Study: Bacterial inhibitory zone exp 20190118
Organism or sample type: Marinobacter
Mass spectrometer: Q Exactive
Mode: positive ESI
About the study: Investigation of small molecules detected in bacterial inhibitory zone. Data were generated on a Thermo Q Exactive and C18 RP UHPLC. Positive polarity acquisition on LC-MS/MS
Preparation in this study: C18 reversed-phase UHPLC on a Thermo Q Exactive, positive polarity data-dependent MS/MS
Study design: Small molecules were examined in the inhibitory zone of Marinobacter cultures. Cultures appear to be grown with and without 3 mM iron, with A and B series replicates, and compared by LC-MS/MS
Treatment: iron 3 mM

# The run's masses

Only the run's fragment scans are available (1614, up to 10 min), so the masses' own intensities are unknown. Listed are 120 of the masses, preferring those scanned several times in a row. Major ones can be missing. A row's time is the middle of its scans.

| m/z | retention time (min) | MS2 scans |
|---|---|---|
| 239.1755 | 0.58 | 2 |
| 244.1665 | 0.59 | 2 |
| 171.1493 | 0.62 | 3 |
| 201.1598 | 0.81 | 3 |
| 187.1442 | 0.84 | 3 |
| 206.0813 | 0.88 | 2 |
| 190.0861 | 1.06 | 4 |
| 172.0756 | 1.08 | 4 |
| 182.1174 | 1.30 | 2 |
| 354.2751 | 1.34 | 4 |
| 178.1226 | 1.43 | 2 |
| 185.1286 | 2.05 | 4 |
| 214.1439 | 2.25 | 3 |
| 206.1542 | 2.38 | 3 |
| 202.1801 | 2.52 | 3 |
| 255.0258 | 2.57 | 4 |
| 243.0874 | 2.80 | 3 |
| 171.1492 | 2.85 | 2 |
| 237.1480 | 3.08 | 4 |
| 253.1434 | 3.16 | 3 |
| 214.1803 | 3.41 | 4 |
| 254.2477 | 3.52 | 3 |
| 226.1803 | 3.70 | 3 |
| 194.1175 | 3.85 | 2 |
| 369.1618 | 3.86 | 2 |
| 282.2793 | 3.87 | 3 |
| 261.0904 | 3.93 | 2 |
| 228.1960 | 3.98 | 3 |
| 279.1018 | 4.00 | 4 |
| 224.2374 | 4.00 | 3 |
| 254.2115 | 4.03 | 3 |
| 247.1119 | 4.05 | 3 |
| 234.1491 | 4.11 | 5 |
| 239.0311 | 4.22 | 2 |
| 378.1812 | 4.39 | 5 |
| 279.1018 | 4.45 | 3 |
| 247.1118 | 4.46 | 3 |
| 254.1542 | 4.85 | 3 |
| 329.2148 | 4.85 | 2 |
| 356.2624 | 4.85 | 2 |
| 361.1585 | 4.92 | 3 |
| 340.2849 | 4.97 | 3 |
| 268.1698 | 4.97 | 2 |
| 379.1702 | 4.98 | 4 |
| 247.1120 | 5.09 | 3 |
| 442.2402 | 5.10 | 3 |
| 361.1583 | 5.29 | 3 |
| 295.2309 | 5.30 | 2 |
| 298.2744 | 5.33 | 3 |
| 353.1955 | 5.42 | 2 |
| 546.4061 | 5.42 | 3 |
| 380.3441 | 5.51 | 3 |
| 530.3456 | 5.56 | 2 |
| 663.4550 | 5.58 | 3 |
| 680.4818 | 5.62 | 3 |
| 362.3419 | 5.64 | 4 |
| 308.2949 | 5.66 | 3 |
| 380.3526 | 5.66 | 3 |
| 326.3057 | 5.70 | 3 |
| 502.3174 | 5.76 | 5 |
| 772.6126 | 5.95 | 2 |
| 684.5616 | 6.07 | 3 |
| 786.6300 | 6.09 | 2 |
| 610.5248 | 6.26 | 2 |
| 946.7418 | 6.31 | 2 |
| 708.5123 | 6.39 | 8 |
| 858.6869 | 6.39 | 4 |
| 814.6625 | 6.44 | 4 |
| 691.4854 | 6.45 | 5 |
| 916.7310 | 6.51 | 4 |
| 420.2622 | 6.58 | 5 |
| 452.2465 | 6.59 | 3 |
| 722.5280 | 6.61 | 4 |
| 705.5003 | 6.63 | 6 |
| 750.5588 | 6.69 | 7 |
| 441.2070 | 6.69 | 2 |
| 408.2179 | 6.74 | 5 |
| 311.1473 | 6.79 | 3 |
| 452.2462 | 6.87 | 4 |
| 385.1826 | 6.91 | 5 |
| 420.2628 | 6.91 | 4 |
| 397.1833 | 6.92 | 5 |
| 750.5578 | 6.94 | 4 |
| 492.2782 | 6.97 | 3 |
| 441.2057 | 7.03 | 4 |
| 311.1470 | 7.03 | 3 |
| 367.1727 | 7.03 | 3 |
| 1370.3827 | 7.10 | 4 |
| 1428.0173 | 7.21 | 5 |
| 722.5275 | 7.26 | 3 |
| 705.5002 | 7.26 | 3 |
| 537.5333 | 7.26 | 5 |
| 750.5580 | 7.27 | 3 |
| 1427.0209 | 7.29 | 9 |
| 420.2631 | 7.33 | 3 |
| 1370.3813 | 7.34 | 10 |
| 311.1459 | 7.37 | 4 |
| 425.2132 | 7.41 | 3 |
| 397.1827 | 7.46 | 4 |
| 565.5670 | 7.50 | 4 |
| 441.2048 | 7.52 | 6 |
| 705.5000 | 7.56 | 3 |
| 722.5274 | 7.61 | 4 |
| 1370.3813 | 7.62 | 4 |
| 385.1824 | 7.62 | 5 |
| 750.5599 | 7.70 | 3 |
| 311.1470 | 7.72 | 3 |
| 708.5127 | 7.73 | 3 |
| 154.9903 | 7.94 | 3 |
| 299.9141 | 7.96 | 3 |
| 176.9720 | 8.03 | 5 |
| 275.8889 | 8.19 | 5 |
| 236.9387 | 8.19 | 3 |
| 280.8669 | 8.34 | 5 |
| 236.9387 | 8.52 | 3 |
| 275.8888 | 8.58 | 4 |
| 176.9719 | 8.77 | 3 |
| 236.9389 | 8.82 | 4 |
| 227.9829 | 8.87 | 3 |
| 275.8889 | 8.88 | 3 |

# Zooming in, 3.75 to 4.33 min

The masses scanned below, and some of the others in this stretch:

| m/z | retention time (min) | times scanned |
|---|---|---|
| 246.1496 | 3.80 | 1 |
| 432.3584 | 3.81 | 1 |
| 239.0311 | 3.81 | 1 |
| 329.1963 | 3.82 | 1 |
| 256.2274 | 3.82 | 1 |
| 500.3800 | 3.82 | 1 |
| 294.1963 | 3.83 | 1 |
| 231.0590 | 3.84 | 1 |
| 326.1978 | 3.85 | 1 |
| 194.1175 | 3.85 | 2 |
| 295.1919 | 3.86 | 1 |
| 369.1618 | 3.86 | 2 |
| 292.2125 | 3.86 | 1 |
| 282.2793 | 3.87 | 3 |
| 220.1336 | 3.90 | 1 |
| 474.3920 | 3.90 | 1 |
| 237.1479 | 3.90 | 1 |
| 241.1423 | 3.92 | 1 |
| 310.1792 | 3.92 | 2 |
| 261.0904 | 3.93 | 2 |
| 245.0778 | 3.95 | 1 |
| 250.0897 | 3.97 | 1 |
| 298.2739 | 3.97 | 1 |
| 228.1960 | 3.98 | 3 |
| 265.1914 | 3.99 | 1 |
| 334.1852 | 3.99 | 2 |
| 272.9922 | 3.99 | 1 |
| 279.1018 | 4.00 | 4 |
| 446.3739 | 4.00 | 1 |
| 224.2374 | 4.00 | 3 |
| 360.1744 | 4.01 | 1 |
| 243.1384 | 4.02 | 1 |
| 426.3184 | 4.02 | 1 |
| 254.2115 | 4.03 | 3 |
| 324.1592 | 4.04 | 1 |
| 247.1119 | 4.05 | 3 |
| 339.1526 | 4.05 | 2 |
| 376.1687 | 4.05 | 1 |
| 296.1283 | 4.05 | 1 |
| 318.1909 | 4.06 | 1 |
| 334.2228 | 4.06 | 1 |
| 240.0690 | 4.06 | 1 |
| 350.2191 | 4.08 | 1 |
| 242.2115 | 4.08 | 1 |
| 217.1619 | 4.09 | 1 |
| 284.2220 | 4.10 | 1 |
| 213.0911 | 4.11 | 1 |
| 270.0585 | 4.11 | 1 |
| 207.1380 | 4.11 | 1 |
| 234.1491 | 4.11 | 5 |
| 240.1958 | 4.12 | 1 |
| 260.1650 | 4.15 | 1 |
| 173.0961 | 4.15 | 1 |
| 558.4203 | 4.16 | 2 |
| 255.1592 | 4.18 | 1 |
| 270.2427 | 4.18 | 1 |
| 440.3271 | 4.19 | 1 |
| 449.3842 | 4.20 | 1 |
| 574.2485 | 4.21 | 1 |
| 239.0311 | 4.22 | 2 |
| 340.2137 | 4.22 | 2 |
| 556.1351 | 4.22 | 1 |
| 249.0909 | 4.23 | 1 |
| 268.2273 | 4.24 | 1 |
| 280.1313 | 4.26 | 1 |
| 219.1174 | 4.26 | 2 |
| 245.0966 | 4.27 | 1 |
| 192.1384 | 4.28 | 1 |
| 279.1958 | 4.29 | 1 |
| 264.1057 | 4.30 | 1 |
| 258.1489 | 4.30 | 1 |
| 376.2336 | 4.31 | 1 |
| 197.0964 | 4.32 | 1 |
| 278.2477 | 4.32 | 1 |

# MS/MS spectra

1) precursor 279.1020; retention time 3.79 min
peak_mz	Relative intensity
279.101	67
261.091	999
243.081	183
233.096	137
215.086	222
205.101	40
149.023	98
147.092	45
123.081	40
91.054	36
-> The ion is C18H15O3+.
Peaks: 149.023: C8H5O3+ | 215.086: C17H11+ | 233.096: C17H13O+ | 243.081: C18H11O+ | 261.091: C18H13O2+ | 279.101: C18H15O3+ (precursor)

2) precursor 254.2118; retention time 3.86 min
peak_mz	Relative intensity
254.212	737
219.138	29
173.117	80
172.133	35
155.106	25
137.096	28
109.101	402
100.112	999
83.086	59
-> The ion is C15H28NO2+.
Peaks: 83.086: C6H11+ | 100.112: C6H14N+ | 109.101: C8H13+ | 254.212: C15H28NO2+ (precursor)

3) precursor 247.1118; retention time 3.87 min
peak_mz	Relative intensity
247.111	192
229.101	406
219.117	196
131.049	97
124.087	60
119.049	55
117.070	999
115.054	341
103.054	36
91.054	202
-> The ion is C18H15O+.
Peaks: 91.054: C7H7+ | 115.054: C9H7+ | 117.070: C9H9+ | 119.049: C8H7O+ | 131.049: C9H7O+ | 219.117: C17H15+ | 229.101: C18H13+ | 247.111: C18H15O+ (precursor)

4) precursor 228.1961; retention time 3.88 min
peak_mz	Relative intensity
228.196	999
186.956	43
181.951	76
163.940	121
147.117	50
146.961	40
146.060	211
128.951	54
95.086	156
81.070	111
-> Tentative composition C13H26NO2+.

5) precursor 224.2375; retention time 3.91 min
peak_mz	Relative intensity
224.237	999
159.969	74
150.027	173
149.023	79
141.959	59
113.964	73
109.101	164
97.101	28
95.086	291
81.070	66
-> The ion is C15H30N+.
Peaks: 81.070: C6H9+ | 95.086: C7H11+ | 97.101: C7H13+ | 109.101: C8H13+ | 224.237: C15H30N+ (precursor)

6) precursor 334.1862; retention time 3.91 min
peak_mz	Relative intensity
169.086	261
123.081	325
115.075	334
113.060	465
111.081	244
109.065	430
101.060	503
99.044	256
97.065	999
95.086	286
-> Likely formula C15H24O7 ([M+NH4]+, ion C15H28NO7+).
Peaks: 95.086: C7H11+ | 97.065: C6H9O+ | 99.044: C5H7O2+ | 101.060: C5H9O2+ | 109.065: C7H9O+ | 111.081: C7H11O+ | 113.060: C6H9O2+ | 115.075: C6H11O2+ | 169.086: C9H13O3+

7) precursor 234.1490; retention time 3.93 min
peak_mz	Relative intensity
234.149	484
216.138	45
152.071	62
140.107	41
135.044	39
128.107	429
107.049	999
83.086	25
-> The ion is C14H20NO2+.
Peaks: 107.049: C7H7O+ | 128.107: C7H14NO+ | 140.107: C8H14NO+ | 152.071: C8H10NO2+ | 216.138: C14H18NO+ | 234.149: C14H20NO2+ (precursor)

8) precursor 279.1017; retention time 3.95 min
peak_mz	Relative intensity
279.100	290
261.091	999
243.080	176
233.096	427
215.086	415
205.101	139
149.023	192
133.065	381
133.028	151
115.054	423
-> The ion is C18H15O3+.
Peaks: 115.054: C9H7+ | 133.028: C8H5O2+ | 133.065: C9H9O+ | 149.023: C8H5O3+ | 205.101: C16H13+ | 215.086: C17H11+ | 233.096: C17H13O+ | 243.080: C18H11O+ | 261.091: C18H13O2+ | 279.100: C18H15O3+ (precursor)

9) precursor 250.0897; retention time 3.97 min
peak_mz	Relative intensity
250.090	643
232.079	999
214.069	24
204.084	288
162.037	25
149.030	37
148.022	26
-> Likely formula C13H15NO2S ([M+H]+, ion C13H16NO2S+). Class: Benzothiazoles.
Peaks: 204.084: C12H14NS+ | 232.079: C13H14NOS+ | 250.090: C13H16NO2S+ (precursor)
Ranked candidates for C13H15NO2S [M+H]+: 6-(1,3-benzothiazol-2-yl)hexanoic acid, O=C(O)CCCCCc1nc2ccccc2s1 (in silico): 19% | not listed: 81%

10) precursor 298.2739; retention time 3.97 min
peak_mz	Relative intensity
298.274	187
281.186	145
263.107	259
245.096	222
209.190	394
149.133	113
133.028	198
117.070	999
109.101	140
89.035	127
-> The ion is C18H36NO2+.
Peaks: 109.101: C8H13+ | 117.070: C9H9+ | 149.133: C11H17+ | 209.190: C14H25O+ | 298.274: C18H36NO2+ (precursor)

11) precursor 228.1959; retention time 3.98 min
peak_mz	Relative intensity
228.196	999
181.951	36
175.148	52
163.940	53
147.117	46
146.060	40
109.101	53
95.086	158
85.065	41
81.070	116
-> The ion is C13H26NO2+.
Peaks: 81.070: C6H9+ | 85.065: C5H9O+ | 95.086: C7H11+ | 109.101: C8H13+ | 147.117: C11H15+ | 175.148: C13H19+ | 228.196: C13H26NO2+ (precursor)

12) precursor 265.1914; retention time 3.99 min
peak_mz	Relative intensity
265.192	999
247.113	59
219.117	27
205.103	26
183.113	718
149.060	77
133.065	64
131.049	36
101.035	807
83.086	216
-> The ion is C15H25N2O2+.
Peaks: 83.086: C6H11+ | 101.035: C3H5N2O2+ | 131.049: C9H7O+ | 133.065: C9H9O+ | 149.060: C9H9O2+ | 183.113: C9H15N2O2+ | 265.192: C15H25N2O2+ (precursor)

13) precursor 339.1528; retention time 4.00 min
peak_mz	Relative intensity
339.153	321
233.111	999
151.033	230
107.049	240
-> Likely formula C20H22N2OS ([M+H]+, ion C20H23N2OS+).
Peaks: 107.049: C7H7O+ | 151.033: C7H7N2S+ | 233.111: C13H17N2S+ | 339.153: C20H23N2OS+ (precursor)

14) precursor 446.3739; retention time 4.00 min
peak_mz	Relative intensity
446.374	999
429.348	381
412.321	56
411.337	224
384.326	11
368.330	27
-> The ion is C27H48N3O2+.
Peaks: 411.337: C27H43N2O+ | 429.348: C27H45N2O2+ | 446.374: C27H48N3O2+ (precursor)

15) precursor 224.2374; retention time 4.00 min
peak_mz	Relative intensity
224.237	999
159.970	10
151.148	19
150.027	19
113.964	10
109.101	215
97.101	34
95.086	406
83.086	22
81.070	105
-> The ion is C15H30N+.
Peaks: 81.070: C6H9+ | 83.086: C6H11+ | 95.086: C7H11+ | 97.101: C7H13+ | 109.101: C8H13+ | 151.148: C11H19+ | 224.237: C15H30N+ (precursor)

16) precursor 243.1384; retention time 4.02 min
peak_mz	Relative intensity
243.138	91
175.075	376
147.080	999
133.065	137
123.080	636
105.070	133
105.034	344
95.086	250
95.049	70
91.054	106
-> The ion is C16H19O2+.
Peaks: 91.054: C7H7+ | 95.049: C6H7O+ | 95.086: C7H11+ | 105.034: C7H5O+ | 105.070: C8H9+ | 133.065: C9H9O+ | 147.080: C10H11O+ | 175.075: C11H11O2+ | 243.138: C16H19O2+ (precursor)

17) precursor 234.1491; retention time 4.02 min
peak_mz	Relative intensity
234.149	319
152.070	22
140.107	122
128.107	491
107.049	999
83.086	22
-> The ion is C14H20NO2+.
Peaks: 107.049: C7H7O+ | 128.107: C7H14NO+ | 140.107: C8H14NO+ | 234.149: C14H20NO2+ (precursor)

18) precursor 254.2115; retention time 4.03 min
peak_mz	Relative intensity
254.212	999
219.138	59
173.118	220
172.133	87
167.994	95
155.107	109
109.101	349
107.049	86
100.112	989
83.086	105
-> The ion is C15H28NO2+.
Peaks: 83.086: C6H11+ | 100.112: C6H14N+ | 107.049: C7H7O+ | 109.101: C8H13+ | 155.107: C9H15O2+ | 172.133: C9H18NO2+ | 254.212: C15H28NO2+ (precursor)

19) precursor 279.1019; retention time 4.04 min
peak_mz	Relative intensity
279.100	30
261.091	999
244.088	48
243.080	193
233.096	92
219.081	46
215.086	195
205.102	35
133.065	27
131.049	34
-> The ion is C18H15O3+.
Peaks: 215.086: C17H11+ | 219.081: C16H11O+ | 233.096: C17H13O+ | 243.080: C18H11O+ | 261.091: C18H13O2+ | 279.100: C18H15O3+ (precursor)

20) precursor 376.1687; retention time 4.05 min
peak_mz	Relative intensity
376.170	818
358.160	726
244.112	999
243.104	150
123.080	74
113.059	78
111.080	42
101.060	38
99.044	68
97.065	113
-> Formula candidates: C19H26N3O3S+, score 0.87. If right, neutral C19H25N3O3S, [M+H]+. If C19H26N3O3S+: peaks explained: 358.160 C19H24N3O2S+, 113.059 C6H9O2+, 111.080 C7H11O+, 99.044 C5H7O2+, 97.065 C6H9O+.

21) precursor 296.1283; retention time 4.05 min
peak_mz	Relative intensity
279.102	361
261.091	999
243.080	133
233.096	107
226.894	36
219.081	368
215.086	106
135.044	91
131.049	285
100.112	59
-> The ion is C18H18NO3+.
Peaks: 131.049: C9H7O+ | 135.044: C8H7O2+ | 215.086: C17H11+ | 219.081: C16H11O+ | 233.096: C17H13O+ | 243.080: C18H11O+ | 261.091: C18H13O2+ | 279.102: C18H15O3+

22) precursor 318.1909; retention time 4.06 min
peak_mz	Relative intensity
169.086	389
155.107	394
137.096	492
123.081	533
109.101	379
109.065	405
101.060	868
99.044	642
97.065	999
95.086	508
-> Likely formula C15H24O6 ([M+NH4]+, ion C15H28NO6+).
Peaks: 95.086: C7H11+ | 97.065: C6H9O+ | 99.044: C5H7O2+ | 101.060: C5H9O2+ | 109.065: C7H9O+ | 109.101: C8H13+ | 137.096: C9H13O+ | 155.107: C9H15O2+ | 169.086: C9H13O3+

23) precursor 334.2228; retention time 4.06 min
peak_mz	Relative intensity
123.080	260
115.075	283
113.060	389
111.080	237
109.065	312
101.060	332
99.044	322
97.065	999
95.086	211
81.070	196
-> Tentative composition C16H32NO6+.
Peaks: 81.070: C6H9+ | 95.086: C7H11+ | 97.065: C6H9O+ | 99.044: C5H7O2+ | 101.060: C5H9O2+ | 109.065: C7H9O+ | 111.080: C7H11O+ | 113.060: C6H9O2+ | 115.075: C6H11O2+

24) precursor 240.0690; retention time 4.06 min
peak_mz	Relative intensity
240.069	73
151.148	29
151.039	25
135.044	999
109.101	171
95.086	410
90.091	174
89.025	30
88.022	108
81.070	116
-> Formula candidates: C11H14NO3S+, score 0.76. If right, neutral C11H13NO3S, [M+H]+. If C11H14NO3S+: fragment formulas: 135.044 C8H7O2+, 109.101 C8H13+, 95.086 C7H11+, 88.022 C3H6NS+, 81.070 C6H9+.

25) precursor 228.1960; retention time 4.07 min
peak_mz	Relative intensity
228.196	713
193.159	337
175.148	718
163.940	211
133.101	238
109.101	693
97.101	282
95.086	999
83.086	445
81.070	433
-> The ion is C13H26NO2+.
Peaks: 81.070: C6H9+ | 83.086: C6H11+ | 95.086: C7H11+ | 97.101: C7H13+ | 109.101: C8H13+ | 133.101: C10H13+ | 175.148: C13H19+ | 193.159: C13H21O+ | 228.196: C13H26NO2+ (precursor)

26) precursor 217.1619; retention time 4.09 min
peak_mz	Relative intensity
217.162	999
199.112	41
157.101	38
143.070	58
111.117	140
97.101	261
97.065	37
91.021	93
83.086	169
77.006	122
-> Likely formula C12H24OS ([M+H]+, ion C12H25OS+).
Peaks: 77.006: C2H5OS+ | 83.086: C6H11+ | 91.021: C3H7OS+ | 97.065: C6H9O+ | 97.101: C7H13+ | 111.117: C8H15+ | 217.162: C12H25OS+ (precursor)

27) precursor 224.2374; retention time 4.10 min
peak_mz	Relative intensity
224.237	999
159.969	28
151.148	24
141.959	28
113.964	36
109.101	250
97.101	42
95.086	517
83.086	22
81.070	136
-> The ion is C15H30N+.
Peaks: 81.070: C6H9+ | 83.086: C6H11+ | 95.086: C7H11+ | 97.101: C7H13+ | 109.101: C8H13+ | 151.148: C11H19+ | 224.237: C15H30N+ (precursor)

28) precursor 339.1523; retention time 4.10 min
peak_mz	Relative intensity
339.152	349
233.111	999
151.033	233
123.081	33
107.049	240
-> Likely formula C20H22N2OS ([M+H]+, ion C20H23N2OS+).
Peaks: 107.049: C7H7O+ | 151.033: C7H7N2S+ | 233.111: C13H17N2S+ | 339.152: C20H23N2OS+ (precursor)

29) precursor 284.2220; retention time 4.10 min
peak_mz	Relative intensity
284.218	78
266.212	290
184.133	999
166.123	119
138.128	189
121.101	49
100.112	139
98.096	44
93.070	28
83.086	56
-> Likely formula C16H29NO3 ([M+H]+, ion C16H30NO3+). Class: Fatty Acyls.
Peaks: 83.086: C6H11+ | 98.096: C6H12N+ | 100.112: C6H14N+ | 121.101: C9H13+ | 138.128: C9H16N+ | 166.123: C10H16NO+ | 184.133: C10H18NO2+ | 266.212: C16H28NO2+
Ranked candidates for C16H29NO3 [M+H]+: O=C(O)CCCCCCCCC(=O)NC1CCCCC1 (in silico): 19% | not listed: 81%

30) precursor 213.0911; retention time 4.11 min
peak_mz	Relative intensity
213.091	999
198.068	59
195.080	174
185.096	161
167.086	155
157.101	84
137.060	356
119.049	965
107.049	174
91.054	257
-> The ion is C14H13O2+.
Peaks: 91.054: C7H7+ | 107.049: C7H7O+ | 119.049: C8H7O+ | 137.060: C8H9O2+ | 157.101: C12H13+ | 167.086: C13H11+ | 185.096: C13H13O+ | 195.080: C14H11O+ | 213.091: C14H13O2+ (precursor)

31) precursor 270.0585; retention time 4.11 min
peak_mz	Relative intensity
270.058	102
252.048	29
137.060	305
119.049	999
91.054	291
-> Formula candidates: C9H13NNaO7+, score 0.59; C15H12NO2S+, score 0.41. If right, neutral C9H13NO7, [M+Na]+. If C9H13NNaO7+: fragments: 137.060 C8H9O2+, 119.049 C8H7O+, 91.054 C7H7+.

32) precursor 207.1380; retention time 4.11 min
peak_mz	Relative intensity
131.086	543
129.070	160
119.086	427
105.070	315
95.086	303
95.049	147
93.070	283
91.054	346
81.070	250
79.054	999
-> The ion is C13H19O2+.
Peaks: 79.054: C6H7+ | 81.070: C6H9+ | 91.054: C7H7+ | 93.070: C7H9+ | 95.049: C6H7O+ | 95.086: C7H11+ | 105.070: C8H9+ | 119.086: C9H11+ | 129.070: C10H9+ | 131.086: C10H11+

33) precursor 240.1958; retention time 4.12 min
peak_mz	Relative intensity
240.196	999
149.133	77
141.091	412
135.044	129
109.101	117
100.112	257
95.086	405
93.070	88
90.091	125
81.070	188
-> The ion is C14H26NO2+. A better scan would help confirm this.
Peaks: 81.070: C6H9+ | 90.091: C4H12NO+ | 93.070: C7H9+ | 95.086: C7H11+ | 100.112: C6H14N+ | 109.101: C8H13+ | 141.091: C8H13O2+ | 149.133: C11H17+ | 240.196: C14H26NO2+ (precursor)

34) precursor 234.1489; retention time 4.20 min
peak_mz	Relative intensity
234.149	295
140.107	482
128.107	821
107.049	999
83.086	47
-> The ion is C14H20NO2+.
Peaks: 83.086: C6H11+ | 107.049: C7H7O+ | 128.107: C7H14NO+ | 140.107: C8H14NO+ | 234.149: C14H20NO2+ (precursor)

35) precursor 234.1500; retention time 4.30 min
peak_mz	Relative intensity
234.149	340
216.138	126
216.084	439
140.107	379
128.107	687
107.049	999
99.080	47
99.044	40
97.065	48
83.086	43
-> The ion is C14H20NO2+.
Peaks: 83.086: C6H11+ | 97.065: C6H9O+ | 99.080: C6H11O+ | 107.049: C7H7O+ | 128.107: C7H14NO+ | 140.107: C8H14NO+ | 216.138: C14H18NO+ | 234.149: C14H20NO2+ (precursor)

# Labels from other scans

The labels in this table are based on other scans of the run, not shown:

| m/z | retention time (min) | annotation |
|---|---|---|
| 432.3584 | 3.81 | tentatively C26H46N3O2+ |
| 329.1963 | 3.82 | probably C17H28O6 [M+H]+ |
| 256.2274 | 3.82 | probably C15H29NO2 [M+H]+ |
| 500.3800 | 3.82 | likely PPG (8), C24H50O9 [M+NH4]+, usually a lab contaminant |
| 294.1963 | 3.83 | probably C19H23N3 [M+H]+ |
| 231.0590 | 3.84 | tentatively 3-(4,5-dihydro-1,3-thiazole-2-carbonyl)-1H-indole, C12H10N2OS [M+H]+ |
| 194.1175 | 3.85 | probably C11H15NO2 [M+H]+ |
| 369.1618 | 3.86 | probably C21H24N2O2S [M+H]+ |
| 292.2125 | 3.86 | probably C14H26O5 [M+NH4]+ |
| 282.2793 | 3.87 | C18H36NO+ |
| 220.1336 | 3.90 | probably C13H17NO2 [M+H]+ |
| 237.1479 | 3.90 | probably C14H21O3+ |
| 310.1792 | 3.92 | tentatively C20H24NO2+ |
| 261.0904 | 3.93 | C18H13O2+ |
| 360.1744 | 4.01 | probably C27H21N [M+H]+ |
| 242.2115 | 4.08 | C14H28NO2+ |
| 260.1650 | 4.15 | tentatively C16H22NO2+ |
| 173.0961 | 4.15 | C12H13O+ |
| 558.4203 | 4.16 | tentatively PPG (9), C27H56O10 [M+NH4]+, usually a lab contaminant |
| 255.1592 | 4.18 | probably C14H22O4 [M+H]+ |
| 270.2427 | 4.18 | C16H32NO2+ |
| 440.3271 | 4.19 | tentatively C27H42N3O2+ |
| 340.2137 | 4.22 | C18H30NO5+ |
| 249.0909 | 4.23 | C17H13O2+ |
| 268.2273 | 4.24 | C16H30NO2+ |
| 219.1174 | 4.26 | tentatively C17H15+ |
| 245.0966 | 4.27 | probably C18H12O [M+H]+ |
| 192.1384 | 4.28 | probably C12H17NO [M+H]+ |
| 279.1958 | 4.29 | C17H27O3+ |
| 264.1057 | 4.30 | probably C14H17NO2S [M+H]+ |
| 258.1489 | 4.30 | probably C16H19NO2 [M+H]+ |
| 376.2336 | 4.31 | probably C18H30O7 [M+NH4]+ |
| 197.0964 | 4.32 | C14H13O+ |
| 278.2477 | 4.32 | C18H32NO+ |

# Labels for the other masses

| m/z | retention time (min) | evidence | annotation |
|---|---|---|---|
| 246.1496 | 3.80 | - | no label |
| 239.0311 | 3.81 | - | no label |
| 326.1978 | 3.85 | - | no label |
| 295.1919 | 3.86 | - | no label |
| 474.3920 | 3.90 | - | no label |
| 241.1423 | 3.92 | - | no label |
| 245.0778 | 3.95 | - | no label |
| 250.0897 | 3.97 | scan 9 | probably C13H15NO2S [M+H]+ |
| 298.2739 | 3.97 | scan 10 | C18H36NO2+ |
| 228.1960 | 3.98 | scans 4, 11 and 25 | tentatively C13H26NO2+ |
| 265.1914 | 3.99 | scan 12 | C15H25N2O2+ |
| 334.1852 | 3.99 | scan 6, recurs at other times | probably C15H24O7 [M+NH4]+ (perhaps background, or a peak's tail) |
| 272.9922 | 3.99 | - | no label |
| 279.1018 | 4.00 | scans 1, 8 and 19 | C18H15O3+ |
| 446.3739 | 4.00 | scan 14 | C27H48N3O2+ |
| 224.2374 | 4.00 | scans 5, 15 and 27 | C15H30N+ |
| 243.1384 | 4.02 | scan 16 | C16H19O2+ |
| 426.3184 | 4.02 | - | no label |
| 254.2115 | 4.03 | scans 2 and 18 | C15H28NO2+ |
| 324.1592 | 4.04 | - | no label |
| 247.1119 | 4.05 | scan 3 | C18H15O+ |
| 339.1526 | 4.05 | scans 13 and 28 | probably C20H22N2OS [M+H]+ |
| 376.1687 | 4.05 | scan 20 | no label |
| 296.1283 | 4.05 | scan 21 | C18H18NO3+ |
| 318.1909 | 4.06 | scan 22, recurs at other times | probably C15H24O6 [M+NH4]+ (perhaps background, or a peak's tail) |
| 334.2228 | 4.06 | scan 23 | tentatively C16H32NO6+ |
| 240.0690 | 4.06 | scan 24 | no label |
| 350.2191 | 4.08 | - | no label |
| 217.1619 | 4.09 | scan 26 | probably C12H24OS [M+H]+ |
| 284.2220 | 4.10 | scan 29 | probably C16H29NO3 [M+H]+ |
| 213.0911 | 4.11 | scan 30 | C14H13O2+ |
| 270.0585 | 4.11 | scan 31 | no label |
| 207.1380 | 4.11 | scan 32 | C13H19O2+ |
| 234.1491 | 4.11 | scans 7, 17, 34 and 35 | C14H20NO2+ |
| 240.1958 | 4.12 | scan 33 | probably C14H26NO2+ |
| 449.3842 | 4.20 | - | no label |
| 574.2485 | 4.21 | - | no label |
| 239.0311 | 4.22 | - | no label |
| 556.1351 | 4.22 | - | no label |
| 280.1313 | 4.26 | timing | probably [M+Na]+ of the molecule that gives 258.1489 (C16H19NO2) |

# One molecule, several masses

- At 4.30 min, 2 masses probably come from one molecule, C16H19NO2: 258.1489 [M+H]+ and 280.1313 [M+Na]+.